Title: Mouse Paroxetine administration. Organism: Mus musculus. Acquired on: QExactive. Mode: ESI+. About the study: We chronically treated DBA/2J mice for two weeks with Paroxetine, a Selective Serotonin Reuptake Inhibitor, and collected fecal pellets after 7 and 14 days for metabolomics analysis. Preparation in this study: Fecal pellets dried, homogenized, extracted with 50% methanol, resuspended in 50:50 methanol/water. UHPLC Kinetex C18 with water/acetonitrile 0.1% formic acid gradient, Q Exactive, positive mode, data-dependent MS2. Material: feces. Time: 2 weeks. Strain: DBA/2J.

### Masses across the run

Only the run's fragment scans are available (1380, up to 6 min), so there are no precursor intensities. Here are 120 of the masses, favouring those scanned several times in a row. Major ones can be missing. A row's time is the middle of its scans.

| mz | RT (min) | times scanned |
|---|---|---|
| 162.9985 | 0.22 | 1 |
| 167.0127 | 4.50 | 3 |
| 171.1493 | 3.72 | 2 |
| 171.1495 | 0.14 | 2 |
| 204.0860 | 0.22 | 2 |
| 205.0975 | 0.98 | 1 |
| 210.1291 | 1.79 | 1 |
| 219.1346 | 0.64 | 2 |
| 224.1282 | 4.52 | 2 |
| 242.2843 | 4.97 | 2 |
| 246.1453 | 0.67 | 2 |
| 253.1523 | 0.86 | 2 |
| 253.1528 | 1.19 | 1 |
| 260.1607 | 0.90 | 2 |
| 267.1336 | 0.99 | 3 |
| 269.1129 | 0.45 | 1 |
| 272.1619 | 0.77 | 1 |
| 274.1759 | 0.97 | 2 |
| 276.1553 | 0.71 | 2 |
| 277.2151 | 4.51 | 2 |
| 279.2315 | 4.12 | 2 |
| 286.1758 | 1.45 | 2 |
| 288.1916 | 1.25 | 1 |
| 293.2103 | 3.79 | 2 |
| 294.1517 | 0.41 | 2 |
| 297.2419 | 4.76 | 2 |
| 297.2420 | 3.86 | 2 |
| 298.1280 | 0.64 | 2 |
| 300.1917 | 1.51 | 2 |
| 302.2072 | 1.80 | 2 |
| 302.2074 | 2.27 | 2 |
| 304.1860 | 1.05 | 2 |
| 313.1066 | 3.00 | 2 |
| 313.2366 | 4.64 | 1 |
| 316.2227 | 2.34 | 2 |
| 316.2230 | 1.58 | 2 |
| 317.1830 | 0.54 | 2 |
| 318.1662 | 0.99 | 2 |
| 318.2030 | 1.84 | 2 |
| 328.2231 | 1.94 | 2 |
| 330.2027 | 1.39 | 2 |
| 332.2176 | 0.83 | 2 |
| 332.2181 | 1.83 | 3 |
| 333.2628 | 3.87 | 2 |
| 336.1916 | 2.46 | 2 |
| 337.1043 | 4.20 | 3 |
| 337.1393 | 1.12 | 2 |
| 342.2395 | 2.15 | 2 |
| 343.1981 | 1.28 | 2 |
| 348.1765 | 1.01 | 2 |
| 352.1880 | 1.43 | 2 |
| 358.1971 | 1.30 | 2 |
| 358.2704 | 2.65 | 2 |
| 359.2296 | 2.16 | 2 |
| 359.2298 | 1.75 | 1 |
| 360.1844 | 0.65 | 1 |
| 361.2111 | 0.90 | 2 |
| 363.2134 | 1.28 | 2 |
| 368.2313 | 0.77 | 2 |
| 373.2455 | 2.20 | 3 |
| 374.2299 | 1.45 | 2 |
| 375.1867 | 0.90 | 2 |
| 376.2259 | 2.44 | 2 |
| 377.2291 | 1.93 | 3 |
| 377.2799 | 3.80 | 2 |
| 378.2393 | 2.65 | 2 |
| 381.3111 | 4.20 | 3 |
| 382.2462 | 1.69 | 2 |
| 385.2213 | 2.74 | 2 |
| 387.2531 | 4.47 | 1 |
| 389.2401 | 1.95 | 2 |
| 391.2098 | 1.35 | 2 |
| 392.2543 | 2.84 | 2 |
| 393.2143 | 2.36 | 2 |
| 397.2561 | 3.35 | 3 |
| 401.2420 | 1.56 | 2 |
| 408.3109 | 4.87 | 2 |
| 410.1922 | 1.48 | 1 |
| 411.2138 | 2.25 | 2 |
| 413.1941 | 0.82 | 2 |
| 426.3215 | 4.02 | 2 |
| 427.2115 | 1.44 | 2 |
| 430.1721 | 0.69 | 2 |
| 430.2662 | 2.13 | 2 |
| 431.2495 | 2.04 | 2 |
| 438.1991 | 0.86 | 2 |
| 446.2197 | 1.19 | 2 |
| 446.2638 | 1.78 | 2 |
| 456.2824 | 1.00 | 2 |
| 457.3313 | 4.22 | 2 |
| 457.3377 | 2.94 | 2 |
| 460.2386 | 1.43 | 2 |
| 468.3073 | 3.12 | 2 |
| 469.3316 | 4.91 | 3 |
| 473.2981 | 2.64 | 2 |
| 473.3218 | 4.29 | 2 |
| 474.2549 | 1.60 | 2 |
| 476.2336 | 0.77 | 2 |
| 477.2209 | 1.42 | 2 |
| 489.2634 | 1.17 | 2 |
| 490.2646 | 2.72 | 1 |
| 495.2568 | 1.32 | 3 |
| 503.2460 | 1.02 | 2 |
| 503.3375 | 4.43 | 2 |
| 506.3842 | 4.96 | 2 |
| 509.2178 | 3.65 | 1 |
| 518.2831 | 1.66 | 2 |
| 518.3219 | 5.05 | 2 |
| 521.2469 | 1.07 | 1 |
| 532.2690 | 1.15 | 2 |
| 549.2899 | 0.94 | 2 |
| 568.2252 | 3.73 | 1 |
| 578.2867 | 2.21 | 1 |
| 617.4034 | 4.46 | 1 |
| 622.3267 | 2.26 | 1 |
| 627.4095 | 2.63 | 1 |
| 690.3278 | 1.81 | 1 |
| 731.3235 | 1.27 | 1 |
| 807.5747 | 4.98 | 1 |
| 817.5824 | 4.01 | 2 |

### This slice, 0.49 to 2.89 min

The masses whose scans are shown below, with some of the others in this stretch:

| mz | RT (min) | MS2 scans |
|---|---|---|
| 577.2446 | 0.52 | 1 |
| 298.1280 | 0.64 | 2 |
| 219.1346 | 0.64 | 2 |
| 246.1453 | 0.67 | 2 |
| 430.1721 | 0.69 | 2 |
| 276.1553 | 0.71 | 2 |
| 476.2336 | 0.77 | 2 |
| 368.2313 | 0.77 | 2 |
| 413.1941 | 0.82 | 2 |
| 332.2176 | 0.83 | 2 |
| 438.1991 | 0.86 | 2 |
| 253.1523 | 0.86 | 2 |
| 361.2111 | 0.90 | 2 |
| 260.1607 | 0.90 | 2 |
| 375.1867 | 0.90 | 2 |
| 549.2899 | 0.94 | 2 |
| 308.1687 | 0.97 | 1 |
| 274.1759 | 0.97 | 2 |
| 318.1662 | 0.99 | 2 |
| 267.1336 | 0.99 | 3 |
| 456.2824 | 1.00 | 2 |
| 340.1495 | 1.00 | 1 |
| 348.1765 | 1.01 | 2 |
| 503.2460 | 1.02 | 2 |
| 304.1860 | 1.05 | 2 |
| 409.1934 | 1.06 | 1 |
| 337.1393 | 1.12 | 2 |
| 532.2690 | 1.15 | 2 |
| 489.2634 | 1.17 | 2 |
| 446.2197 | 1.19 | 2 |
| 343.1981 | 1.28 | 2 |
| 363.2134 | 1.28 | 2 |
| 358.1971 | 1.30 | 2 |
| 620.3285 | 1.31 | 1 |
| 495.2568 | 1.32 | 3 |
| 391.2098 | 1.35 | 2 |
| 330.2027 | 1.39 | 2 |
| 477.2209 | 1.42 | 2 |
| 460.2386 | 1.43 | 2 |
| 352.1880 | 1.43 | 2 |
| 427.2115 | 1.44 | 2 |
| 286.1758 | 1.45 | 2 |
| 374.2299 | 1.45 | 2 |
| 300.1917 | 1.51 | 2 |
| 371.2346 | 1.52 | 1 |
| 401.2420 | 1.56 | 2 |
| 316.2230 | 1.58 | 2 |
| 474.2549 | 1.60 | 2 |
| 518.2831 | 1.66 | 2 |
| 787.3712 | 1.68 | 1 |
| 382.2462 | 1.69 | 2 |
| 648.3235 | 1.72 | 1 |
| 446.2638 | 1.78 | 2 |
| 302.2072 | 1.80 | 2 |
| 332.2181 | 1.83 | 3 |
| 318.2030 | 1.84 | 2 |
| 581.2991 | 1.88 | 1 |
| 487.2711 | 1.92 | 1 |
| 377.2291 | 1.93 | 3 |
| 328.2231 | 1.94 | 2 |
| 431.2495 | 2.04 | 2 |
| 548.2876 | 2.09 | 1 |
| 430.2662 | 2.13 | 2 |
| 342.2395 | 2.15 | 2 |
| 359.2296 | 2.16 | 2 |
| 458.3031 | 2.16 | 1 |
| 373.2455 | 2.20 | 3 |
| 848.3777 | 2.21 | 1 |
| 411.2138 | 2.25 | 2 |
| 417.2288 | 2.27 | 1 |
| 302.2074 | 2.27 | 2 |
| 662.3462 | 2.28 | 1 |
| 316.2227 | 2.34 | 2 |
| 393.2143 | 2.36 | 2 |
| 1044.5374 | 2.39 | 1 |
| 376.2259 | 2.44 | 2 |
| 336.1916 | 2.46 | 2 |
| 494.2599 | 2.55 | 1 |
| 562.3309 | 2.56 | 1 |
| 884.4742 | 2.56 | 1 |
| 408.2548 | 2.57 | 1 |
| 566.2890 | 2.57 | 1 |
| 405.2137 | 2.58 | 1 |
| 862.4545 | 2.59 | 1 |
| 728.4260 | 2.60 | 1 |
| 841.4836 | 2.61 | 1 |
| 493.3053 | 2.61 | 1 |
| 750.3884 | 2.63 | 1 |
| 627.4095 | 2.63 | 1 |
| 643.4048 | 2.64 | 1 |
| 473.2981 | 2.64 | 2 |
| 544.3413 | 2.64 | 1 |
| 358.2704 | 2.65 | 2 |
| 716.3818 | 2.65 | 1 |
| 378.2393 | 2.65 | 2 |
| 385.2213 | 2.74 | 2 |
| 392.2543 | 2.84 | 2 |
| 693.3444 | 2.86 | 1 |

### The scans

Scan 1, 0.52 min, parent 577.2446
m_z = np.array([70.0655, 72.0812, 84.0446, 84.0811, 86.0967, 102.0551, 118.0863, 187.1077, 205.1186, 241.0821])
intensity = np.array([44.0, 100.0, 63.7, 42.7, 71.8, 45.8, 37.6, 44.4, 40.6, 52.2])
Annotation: Fragments with one fitting formula: 118.0863 C5H12NO2+, 102.0551 C4H8NO2+, 86.0967 C5H12N+, 84.0811 C5H10N+, 84.0446 C4H6NO+, 72.0812 C4H10N+, 70.0655 C4H8N+. Possible markers: 84.0811 (lysine or pipecolate immonium), 84.0446 (glutamate or glutamine fragment), 70.0655 (proline immonium). Tentative formulas, best first: C21H41N2O16+ 0.09.

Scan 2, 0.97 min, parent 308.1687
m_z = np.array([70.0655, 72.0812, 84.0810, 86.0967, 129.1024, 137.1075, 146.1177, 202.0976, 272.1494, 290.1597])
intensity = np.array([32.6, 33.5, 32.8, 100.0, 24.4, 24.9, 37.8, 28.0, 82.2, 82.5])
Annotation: Ion formula probably C13H26NO7+.
Peaks:
  70.0655 C4H8N+
  72.0812 C4H10N+
  84.0810 C5H10N+
  86.0967 C5H12N+
  146.1177 C7H16NO2+
  272.1494 C13H22NO5+ loss of 2 H2O
  290.1597 C13H24NO6+ loss of H2O

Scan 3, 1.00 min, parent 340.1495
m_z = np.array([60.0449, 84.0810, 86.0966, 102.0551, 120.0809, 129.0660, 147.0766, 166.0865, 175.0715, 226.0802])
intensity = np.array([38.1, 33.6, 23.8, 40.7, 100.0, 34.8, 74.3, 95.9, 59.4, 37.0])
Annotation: Tentatively Ser-Ser-Phe, NC(CO)C(=O)NC(CO)C(=O)NC(Cc1ccccc1)C(=O)O or a related isomer (C15H21N3O6, [M+H]+). Class: Polypeptides.
Peaks:
  60.0449 C2H6NO+
  84.0810 C5H10N+
  86.0966 C5H12N+
  102.0551 C4H8NO2+
  129.0660 C5H9N2O2+
  147.0766 C5H11N2O3+
  166.0865 C9H12NO2+
  175.0715 C6H11N2O4+

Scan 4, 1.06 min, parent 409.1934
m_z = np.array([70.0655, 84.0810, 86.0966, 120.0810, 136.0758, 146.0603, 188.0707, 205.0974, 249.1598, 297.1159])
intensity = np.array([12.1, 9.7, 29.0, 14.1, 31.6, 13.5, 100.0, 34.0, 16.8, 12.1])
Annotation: Fragments with one fitting formula: 86.0966 C5H12N+, 84.0810 C5H10N+, 70.0655 C4H8N+. Possible markers: 86.0966 (leucine or isoleucine immonium).

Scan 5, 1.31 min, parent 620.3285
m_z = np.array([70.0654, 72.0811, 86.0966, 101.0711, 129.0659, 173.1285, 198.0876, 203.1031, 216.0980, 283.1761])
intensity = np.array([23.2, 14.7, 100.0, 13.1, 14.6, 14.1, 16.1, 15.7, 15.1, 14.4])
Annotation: Fragments with one fitting formula: 129.0659 C5H9N2O2+, 101.0711 C4H9N2O+, 86.0966 C5H12N+, 72.0811 C4H10N+, 70.0654 C4H8N+. Possible markers: 70.0654 (proline immonium).

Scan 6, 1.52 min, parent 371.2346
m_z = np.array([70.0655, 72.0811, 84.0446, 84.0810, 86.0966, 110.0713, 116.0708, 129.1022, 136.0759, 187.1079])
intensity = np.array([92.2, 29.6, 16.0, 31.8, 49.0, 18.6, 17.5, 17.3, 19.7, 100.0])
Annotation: Fragments with one fitting formula: 116.0708 C5H10NO2+, 86.0966 C5H12N+, 84.0810 C5H10N+, 84.0446 C4H6NO+, 72.0811 C4H10N+, 70.0655 C4H8N+. Possible markers: 86.0966 (leucine or isoleucine immonium), 84.0810 (lysine or pipecolate immonium), 84.0446 (glutamate or glutamine fragment). Tentative formulas, best first: C22H31N2O3+ 0.12.

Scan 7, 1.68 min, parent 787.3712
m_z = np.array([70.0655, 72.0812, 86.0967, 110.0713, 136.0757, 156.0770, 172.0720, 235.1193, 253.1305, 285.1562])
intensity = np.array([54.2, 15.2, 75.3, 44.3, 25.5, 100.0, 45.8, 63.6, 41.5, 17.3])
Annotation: Fragments with one fitting formula: 86.0967 C5H12N+, 72.0812 C4H10N+, 70.0655 C4H8N+. Possible markers: 86.0967 (leucine or isoleucine immonium), 70.0655 (proline immonium).

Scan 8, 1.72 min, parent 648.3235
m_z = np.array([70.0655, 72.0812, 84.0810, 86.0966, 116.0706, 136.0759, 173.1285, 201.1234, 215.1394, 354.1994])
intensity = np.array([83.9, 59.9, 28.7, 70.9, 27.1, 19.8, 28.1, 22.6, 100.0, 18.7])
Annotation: Fragments with one fitting formula: 116.0706 C5H10NO2+, 86.0966 C5H12N+, 84.0810 C5H10N+, 72.0812 C4H10N+, 70.0655 C4H8N+. Possible markers: 86.0966 (leucine or isoleucine immonium), 84.0810 (lysine or pipecolate immonium), 70.0655 (proline immonium).

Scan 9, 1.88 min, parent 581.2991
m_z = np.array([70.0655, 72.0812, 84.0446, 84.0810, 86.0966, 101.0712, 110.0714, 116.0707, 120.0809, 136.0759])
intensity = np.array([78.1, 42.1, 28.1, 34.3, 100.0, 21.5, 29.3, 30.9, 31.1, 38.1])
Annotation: Fragments with one fitting formula: 116.0707 C5H10NO2+, 101.0712 C4H9N2O+, 86.0966 C5H12N+, 84.0810 C5H10N+, 84.0446 C4H6NO+, 72.0812 C4H10N+, 70.0655 C4H8N+. Possible markers: 86.0966 (leucine or isoleucine immonium), 84.0810 (lysine or pipecolate immonium), 84.0446 (glutamate or glutamine fragment).

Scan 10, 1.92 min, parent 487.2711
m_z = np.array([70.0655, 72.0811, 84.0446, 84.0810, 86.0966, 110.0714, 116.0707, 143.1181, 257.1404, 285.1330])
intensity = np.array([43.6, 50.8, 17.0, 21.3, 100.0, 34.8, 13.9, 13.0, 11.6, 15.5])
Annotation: Fragments with one fitting formula: 116.0707 C5H10NO2+, 86.0966 C5H12N+, 84.0810 C5H10N+, 84.0446 C4H6NO+, 72.0811 C4H10N+, 70.0655 C4H8N+. Possible markers: 86.0966 (leucine or isoleucine immonium), 84.0810 (lysine or pipecolate immonium), 84.0446 (glutamate or glutamine fragment).

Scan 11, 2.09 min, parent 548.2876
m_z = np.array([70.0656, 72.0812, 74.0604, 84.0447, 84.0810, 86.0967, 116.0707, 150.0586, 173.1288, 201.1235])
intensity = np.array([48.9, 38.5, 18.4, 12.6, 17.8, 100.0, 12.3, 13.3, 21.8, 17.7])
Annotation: Fragments with one fitting formula: 116.0707 C5H10NO2+, 86.0967 C5H12N+, 84.0810 C5H10N+, 84.0447 C4H6NO+, 74.0604 C3H8NO+, 72.0812 C4H10N+, 70.0656 C4H8N+. Possible markers: 86.0967 (leucine or isoleucine immonium), 84.0810 (lysine or pipecolate immonium), 70.0656 (proline immonium).

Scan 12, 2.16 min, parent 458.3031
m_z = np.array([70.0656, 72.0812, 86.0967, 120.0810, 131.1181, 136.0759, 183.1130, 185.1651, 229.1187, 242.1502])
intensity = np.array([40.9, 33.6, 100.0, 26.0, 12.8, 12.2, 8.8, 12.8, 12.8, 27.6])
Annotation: Fragments with one fitting formula: 86.0967 C5H12N+, 72.0812 C4H10N+, 70.0656 C4H8N+. Possible markers: 86.0967 (leucine or isoleucine immonium), 70.0656 (proline immonium).

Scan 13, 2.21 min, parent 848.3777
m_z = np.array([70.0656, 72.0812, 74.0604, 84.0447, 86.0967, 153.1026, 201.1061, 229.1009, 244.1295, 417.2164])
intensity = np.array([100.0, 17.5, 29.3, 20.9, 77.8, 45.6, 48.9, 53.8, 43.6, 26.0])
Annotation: Ion formula probably C34H58N9O14S+.
Peaks:
  70.0656 C4H8N+
  72.0812 C4H10N+
  74.0604 C3H8NO+
  84.0447 C4H6NO+
  86.0967 C5H12N+
  153.1026 C8H13N2O+

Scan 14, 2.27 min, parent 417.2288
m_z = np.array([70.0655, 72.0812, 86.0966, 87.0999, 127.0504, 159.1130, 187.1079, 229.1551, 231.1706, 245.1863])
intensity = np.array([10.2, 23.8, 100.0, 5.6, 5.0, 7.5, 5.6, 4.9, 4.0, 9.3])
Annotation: Fragments with one fitting formula: 86.0966 C5H12N+, 72.0812 C4H10N+, 70.0655 C4H8N+. Possible markers: 86.0966 (leucine or isoleucine immonium).

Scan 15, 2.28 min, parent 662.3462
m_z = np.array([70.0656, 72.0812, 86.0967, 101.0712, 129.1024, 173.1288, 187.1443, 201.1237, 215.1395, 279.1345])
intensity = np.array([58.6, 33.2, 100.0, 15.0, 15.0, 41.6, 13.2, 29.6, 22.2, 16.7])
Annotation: Likely formula C31H47N7O9 ([M+H]+, ion C31H48N7O9+). A better scan would help confirm this.
Ranked candidates for C31H47N7O9 [M+H]+:
  CC(C)C(NC(=O)C(N)CCC(N)=O)C(=O)NCC(=O)NC(C(=O)N1CCCC1C(=O)NC(Cc1ccc(O)cc1)C(=O)O)C(C)C (in silico): 0.13
  not listed: 0.87
Peaks:
  70.0656 C4H8N+
  72.0812 C4H10N+
  86.0967 C5H12N+
  101.0712 C4H9N2O+
  129.1024 C6H13N2O+
  173.1288 C8H17N2O2+
  187.1443 C9H19N2O2+
  201.1237 C9H17N2O3+
  215.1395 C10H19N2O3+

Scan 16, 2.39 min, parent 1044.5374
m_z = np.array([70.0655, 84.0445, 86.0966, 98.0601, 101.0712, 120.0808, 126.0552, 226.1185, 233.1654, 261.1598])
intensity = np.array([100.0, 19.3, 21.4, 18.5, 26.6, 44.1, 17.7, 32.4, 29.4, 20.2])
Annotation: Fragments with one fitting formula: 101.0712 C4H9N2O+, 86.0966 C5H12N+, 84.0445 C4H6NO+, 70.0655 C4H8N+. Possible markers: 86.0966 (leucine or isoleucine immonium), 84.0445 (glutamate or glutamine fragment), 70.0655 (proline immonium).

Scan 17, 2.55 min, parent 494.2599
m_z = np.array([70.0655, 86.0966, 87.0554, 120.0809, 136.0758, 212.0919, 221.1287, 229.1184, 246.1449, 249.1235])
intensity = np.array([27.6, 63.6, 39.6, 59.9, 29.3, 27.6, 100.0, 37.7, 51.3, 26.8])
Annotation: Likely formula C23H35N5O7 ([M+H]+, ion C23H36N5O7+). A better scan would help confirm this.
Peaks:
  70.0655 C4H8N+
  86.0966 C5H12N+
  87.0554 C3H7N2O+
  136.0758 C8H10NO+
  221.1287 C12H17N2O2+
  229.1184 C10H17N2O4+
  246.1449 C10H20N3O4+
  249.1235 C13H17N2O3+

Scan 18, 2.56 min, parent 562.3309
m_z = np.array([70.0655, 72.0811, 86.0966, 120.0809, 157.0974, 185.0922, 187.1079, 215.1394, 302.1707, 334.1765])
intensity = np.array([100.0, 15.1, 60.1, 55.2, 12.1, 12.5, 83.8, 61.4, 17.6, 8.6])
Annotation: Fragments with one fitting formula: 86.0966 C5H12N+, 72.0811 C4H10N+, 70.0655 C4H8N+. Possible markers: 86.0966 (leucine or isoleucine immonium), 70.0655 (proline immonium).

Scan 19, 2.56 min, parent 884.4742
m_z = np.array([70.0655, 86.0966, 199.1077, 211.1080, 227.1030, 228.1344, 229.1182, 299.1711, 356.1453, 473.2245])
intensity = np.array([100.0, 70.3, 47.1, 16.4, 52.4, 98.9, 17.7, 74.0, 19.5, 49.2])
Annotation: Likely formula C39H65N9O14 ([M+H]+, ion C39H66N9O14+).
Peaks:
  70.0655 C4H8N+
  86.0966 C5H12N+
  199.1077 C9H15N2O3+
  211.1080 C10H15N2O3+
  228.1344 C10H18N3O3+
  229.1182 C10H17N2O4+

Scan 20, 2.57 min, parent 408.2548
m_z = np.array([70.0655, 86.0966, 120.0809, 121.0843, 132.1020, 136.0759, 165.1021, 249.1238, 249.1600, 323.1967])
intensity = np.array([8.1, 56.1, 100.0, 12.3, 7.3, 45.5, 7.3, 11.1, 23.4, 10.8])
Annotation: Fragments with one fitting formula: 86.0966 C5H12N+, 70.0655 C4H8N+. Possible markers: 86.0966 (leucine or isoleucine immonium).

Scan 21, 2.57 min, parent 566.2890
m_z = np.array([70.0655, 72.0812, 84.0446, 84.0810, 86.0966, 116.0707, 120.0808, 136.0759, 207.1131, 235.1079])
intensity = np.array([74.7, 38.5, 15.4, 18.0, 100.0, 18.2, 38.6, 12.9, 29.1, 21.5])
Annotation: Fragments with one fitting formula: 116.0707 C5H10NO2+, 86.0966 C5H12N+, 84.0810 C5H10N+, 84.0446 C4H6NO+, 72.0812 C4H10N+, 70.0655 C4H8N+. Possible markers: 86.0966 (leucine or isoleucine immonium), 84.0810 (lysine or pipecolate immonium), 84.0446 (glutamate or glutamine fragment).

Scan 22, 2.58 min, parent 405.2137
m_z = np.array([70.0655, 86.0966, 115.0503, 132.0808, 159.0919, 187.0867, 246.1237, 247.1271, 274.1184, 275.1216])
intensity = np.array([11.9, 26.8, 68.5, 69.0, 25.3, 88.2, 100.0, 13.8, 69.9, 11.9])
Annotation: Likely formula C20H28N4O5 ([M+H]+, ion C20H29N4O5+).
Ranked candidates for C20H28N4O5 [M+H]+:
  CCC(C)C(NC(=O)C(Cc1c[nH]c2ccccc12)NC(=O)C(N)CO)C(=O)O: 0.22
  CC(C)CC(NC(=O)C(Cc1c[nH]c2ccccc12)NC(=O)C(N)CO)C(=O)O: 0.09
  not listed: 0.69
Peaks:
  70.0655 C4H8N+
  86.0966 C5H12N+
  115.0503 C4H7N2O2+
  132.0808 C9H10N+
  159.0919 C10H11N2+
  187.0867 C11H11N2O+
  246.1237 C13H16N3O2+
  274.1184 C14H16N3O3+

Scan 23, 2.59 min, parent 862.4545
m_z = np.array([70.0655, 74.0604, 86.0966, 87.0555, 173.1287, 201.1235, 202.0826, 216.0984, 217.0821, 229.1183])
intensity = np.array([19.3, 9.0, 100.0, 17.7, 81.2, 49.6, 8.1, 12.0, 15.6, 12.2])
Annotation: Fragments with one fitting formula: 87.0555 C3H7N2O+, 86.0966 C5H12N+, 74.0604 C3H8NO+, 70.0655 C4H8N+. Possible markers: 86.0966 (leucine or isoleucine immonium), 70.0655 (proline immonium).

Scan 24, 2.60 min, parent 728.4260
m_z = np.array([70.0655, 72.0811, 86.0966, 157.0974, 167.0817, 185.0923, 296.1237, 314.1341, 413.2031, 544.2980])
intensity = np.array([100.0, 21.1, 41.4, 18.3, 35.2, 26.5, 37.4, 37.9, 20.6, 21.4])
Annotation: Fragments with one fitting formula: 86.0966 C5H12N+, 72.0811 C4H10N+, 70.0655 C4H8N+. Possible markers: 86.0966 (leucine or isoleucine immonium), 70.0655 (proline immonium).

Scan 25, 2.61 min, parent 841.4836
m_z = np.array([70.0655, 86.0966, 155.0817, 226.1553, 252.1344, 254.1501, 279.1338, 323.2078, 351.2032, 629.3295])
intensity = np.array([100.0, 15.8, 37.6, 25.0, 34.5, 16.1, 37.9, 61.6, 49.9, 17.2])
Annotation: Likely formula C42H64N8O10 ([M+H]+, ion C42H65N8O10+).
Peaks:
  70.0655 C4H8N+
  86.0966 C5H12N+
  155.0817 C7H11N2O2+
  226.1553 C11H20N3O2+
  252.1344 C12H18N3O3+
  254.1501 C12H20N3O3+

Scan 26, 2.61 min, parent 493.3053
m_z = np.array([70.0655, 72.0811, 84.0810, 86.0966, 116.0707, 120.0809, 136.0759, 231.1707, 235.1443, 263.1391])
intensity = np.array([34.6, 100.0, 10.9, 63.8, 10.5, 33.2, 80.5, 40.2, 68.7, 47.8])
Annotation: Fragments with one fitting formula: 116.0707 C5H10NO2+, 86.0966 C5H12N+, 84.0810 C5H10N+, 72.0811 C4H10N+, 70.0655 C4H8N+. Possible markers: 86.0966 (leucine or isoleucine immonium), 70.0655 (proline immonium).

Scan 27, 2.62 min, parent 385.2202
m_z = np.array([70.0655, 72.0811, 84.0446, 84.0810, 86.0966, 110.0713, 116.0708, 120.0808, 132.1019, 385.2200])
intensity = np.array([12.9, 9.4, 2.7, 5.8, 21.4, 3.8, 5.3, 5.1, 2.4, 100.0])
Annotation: Fragments with one fitting formula: 116.0708 C5H10NO2+, 86.0966 C5H12N+, 84.0810 C5H10N+, 84.0446 C4H6NO+, 72.0811 C4H10N+, 70.0655 C4H8N+. Possible markers: 86.0966 (leucine or isoleucine immonium), 84.0810 (lysine or pipecolate immonium), 70.0655 (proline immonium).

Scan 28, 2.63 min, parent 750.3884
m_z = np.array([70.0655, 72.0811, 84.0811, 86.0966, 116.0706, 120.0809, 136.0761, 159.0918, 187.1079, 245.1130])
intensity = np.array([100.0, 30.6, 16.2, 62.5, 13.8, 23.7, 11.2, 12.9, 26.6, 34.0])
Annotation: Fragments with one fitting formula: 159.0918 C10H11N2+, 116.0706 C5H10NO2+, 86.0966 C5H12N+, 84.0811 C5H10N+, 72.0811 C4H10N+, 70.0655 C4H8N+. Possible markers: 86.0966 (leucine or isoleucine immonium), 84.0811 (lysine or pipecolate immonium), 70.0655 (proline immonium).

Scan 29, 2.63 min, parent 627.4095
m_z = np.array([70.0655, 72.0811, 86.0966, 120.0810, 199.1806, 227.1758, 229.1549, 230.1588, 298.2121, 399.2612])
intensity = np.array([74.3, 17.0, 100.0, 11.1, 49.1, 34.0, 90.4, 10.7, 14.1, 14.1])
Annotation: Ion formula probably C30H55N6O8+.
Peaks:
  70.0655 C4H8N+
  72.0811 C4H10N+
  86.0966 C5H12N+
  199.1806 C11H23N2O+
  227.1758 C12H23N2O2+
  229.1549 C11H21N2O3+
  298.2121 C15H28N3O3+
  399.2612 C19H35N4O5+

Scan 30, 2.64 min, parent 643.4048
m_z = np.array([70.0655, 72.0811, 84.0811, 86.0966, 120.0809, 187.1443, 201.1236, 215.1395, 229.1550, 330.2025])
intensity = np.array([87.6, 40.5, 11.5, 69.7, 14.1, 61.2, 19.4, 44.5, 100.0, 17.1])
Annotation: Likely formula C30H54N6O9 ([M+H]+, ion C30H55N6O9+).
Peaks:
  70.0655 C4H8N+
  72.0811 C4H10N+
  84.0811 C5H10N+
  86.0966 C5H12N+
  187.1443 C9H19N2O2+
  201.1236 C9H17N2O3+
  215.1395 C10H19N2O3+
  229.1550 C11H21N2O3+
  330.2025 C15H28N3O5+

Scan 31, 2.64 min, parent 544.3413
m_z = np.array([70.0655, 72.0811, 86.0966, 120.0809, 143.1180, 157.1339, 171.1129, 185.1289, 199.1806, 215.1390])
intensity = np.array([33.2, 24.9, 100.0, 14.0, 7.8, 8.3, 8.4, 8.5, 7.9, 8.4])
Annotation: Fragments with one fitting formula: 86.0966 C5H12N+, 72.0811 C4H10N+, 70.0655 C4H8N+. Possible markers: 86.0966 (leucine or isoleucine immonium), 70.0655 (proline immonium).

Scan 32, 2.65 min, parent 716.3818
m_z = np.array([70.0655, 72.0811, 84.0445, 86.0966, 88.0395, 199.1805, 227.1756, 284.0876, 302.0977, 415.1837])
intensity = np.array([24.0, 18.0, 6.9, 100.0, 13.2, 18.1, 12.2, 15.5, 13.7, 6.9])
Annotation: Likely formula C31H53N7O12 ([M+H]+, ion C31H54N7O12+). A better scan would help confirm this.
Peaks:
  70.0655 C4H8N+
  72.0811 C4H10N+
  84.0445 C4H6NO+
  86.0966 C5H12N+
  88.0395 C3H6NO2+
  199.1805 C11H23N2O+
  227.1756 C12H23N2O2+

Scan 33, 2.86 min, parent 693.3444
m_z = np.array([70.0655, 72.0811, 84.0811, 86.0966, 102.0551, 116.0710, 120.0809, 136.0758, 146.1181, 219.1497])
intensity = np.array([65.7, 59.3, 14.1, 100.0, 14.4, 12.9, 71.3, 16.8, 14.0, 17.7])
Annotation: Ion formula probably C30H50N6NaO11+. Another ion of the same compound would help confirm this.
Peaks:
  70.0655 C4H8N+
  72.0811 C4H10N+
  84.0811 C5H10N+
  86.0966 C5H12N+
  102.0551 C4H8NO2+
  116.0710 C5H10NO2+
  136.0758 C8H10NO+
  146.1181 C7H16NO2+
  219.1497 C13H19N2O+

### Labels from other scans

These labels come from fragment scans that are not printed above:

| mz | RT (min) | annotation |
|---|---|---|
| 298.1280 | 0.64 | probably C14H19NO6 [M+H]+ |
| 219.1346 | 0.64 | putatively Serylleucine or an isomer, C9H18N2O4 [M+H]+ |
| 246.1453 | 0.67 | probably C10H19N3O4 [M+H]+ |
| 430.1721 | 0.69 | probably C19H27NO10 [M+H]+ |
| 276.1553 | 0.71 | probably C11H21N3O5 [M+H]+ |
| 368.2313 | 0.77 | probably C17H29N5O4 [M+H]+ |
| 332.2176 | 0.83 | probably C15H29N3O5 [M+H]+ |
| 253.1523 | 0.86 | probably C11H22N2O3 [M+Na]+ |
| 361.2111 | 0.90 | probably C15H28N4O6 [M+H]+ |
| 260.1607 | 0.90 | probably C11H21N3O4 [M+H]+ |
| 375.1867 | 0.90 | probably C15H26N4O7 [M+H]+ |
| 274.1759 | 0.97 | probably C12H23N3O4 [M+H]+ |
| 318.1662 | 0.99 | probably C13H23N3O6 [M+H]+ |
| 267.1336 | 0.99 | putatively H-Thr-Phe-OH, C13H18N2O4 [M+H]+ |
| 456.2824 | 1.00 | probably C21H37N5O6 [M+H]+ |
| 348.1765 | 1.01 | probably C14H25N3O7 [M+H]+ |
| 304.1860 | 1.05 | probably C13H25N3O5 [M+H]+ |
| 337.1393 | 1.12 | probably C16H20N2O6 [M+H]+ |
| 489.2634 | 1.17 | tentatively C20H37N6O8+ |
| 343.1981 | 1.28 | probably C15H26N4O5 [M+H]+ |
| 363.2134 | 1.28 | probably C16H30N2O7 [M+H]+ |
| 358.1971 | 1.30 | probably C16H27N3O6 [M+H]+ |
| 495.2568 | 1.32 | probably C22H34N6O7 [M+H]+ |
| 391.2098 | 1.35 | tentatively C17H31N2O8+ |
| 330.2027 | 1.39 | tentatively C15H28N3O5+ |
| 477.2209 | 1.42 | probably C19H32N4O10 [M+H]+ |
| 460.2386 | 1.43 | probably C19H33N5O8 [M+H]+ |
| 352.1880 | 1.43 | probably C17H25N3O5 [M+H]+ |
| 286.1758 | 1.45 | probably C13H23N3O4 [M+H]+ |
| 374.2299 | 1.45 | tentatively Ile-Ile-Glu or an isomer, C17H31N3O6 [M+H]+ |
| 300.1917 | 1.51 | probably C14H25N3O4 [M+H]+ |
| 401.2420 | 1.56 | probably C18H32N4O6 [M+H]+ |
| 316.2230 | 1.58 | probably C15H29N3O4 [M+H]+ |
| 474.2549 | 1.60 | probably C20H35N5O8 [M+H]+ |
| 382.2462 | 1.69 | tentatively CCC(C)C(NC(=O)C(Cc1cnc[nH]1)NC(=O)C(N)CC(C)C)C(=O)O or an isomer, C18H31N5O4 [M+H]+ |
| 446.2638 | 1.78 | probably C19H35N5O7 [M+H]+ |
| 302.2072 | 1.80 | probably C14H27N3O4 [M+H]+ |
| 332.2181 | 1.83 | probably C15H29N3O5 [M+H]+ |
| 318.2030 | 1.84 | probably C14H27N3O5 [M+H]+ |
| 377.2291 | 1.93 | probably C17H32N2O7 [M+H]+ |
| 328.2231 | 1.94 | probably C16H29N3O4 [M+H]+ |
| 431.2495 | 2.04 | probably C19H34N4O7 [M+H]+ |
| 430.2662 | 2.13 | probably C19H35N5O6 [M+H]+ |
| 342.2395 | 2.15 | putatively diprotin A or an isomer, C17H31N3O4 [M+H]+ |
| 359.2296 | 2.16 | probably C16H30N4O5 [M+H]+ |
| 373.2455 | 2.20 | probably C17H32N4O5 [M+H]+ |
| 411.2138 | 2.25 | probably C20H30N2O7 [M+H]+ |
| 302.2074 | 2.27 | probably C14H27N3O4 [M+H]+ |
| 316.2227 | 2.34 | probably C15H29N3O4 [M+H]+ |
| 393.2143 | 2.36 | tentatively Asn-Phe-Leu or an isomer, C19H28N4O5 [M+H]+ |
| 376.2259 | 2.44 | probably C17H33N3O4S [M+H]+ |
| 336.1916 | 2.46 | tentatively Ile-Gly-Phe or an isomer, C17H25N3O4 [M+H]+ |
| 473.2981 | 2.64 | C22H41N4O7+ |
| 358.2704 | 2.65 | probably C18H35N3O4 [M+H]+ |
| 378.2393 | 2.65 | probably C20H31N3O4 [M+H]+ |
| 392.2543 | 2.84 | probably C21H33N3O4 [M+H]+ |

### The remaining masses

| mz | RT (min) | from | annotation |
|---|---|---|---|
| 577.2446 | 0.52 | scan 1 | unassigned |
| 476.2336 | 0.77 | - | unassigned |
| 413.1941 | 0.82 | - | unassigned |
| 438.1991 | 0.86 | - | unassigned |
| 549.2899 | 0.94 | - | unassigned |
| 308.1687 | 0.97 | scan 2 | tentatively C13H26NO7+ |
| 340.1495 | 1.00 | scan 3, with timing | tentatively Ser-Ser-Phe or an isomer, C15H21N3O6 [M+H]+, though it may just be [M+Na]+ of the molecule that gives 318.1662 (C13H23N3O6) |
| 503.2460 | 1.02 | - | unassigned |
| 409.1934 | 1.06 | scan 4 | unassigned |
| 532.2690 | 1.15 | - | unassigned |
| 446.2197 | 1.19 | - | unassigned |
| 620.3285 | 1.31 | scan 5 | unassigned |
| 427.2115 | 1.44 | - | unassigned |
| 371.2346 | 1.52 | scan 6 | unassigned |
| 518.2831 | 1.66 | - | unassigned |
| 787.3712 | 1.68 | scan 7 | unassigned |
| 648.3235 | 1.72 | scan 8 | unassigned |
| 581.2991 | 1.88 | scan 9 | unassigned |
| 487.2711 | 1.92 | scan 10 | unassigned |
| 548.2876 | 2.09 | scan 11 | unassigned |
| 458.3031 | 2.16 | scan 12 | unassigned |
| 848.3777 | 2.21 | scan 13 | tentatively C34H58N9O14S+ |
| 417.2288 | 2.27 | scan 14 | unassigned |
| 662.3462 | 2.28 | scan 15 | probably C31H47N7O9 [M+H]+ |
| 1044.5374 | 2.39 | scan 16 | unassigned |
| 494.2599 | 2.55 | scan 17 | probably C23H35N5O7 [M+H]+ |
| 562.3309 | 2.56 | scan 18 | unassigned |
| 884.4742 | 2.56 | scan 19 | probably C39H65N9O14 [M+H]+ |
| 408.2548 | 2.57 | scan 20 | unassigned |
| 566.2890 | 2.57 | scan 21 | unassigned |
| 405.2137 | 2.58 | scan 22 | probably C20H28N4O5 [M+H]+ |
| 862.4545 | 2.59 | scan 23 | unassigned |
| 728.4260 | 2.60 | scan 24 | unassigned |
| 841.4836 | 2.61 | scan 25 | probably C42H64N8O10 [M+H]+ |
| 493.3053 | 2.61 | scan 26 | unassigned |
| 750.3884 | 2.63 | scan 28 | unassigned |
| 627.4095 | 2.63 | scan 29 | tentatively C30H55N6O8+ |
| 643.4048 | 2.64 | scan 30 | probably C30H54N6O9 [M+H]+ |
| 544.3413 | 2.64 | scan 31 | unassigned |
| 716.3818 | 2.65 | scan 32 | probably C31H53N7O12 [M+H]+ |
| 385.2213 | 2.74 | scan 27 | unassigned |
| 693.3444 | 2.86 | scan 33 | tentatively C30H50N6NaO11+ |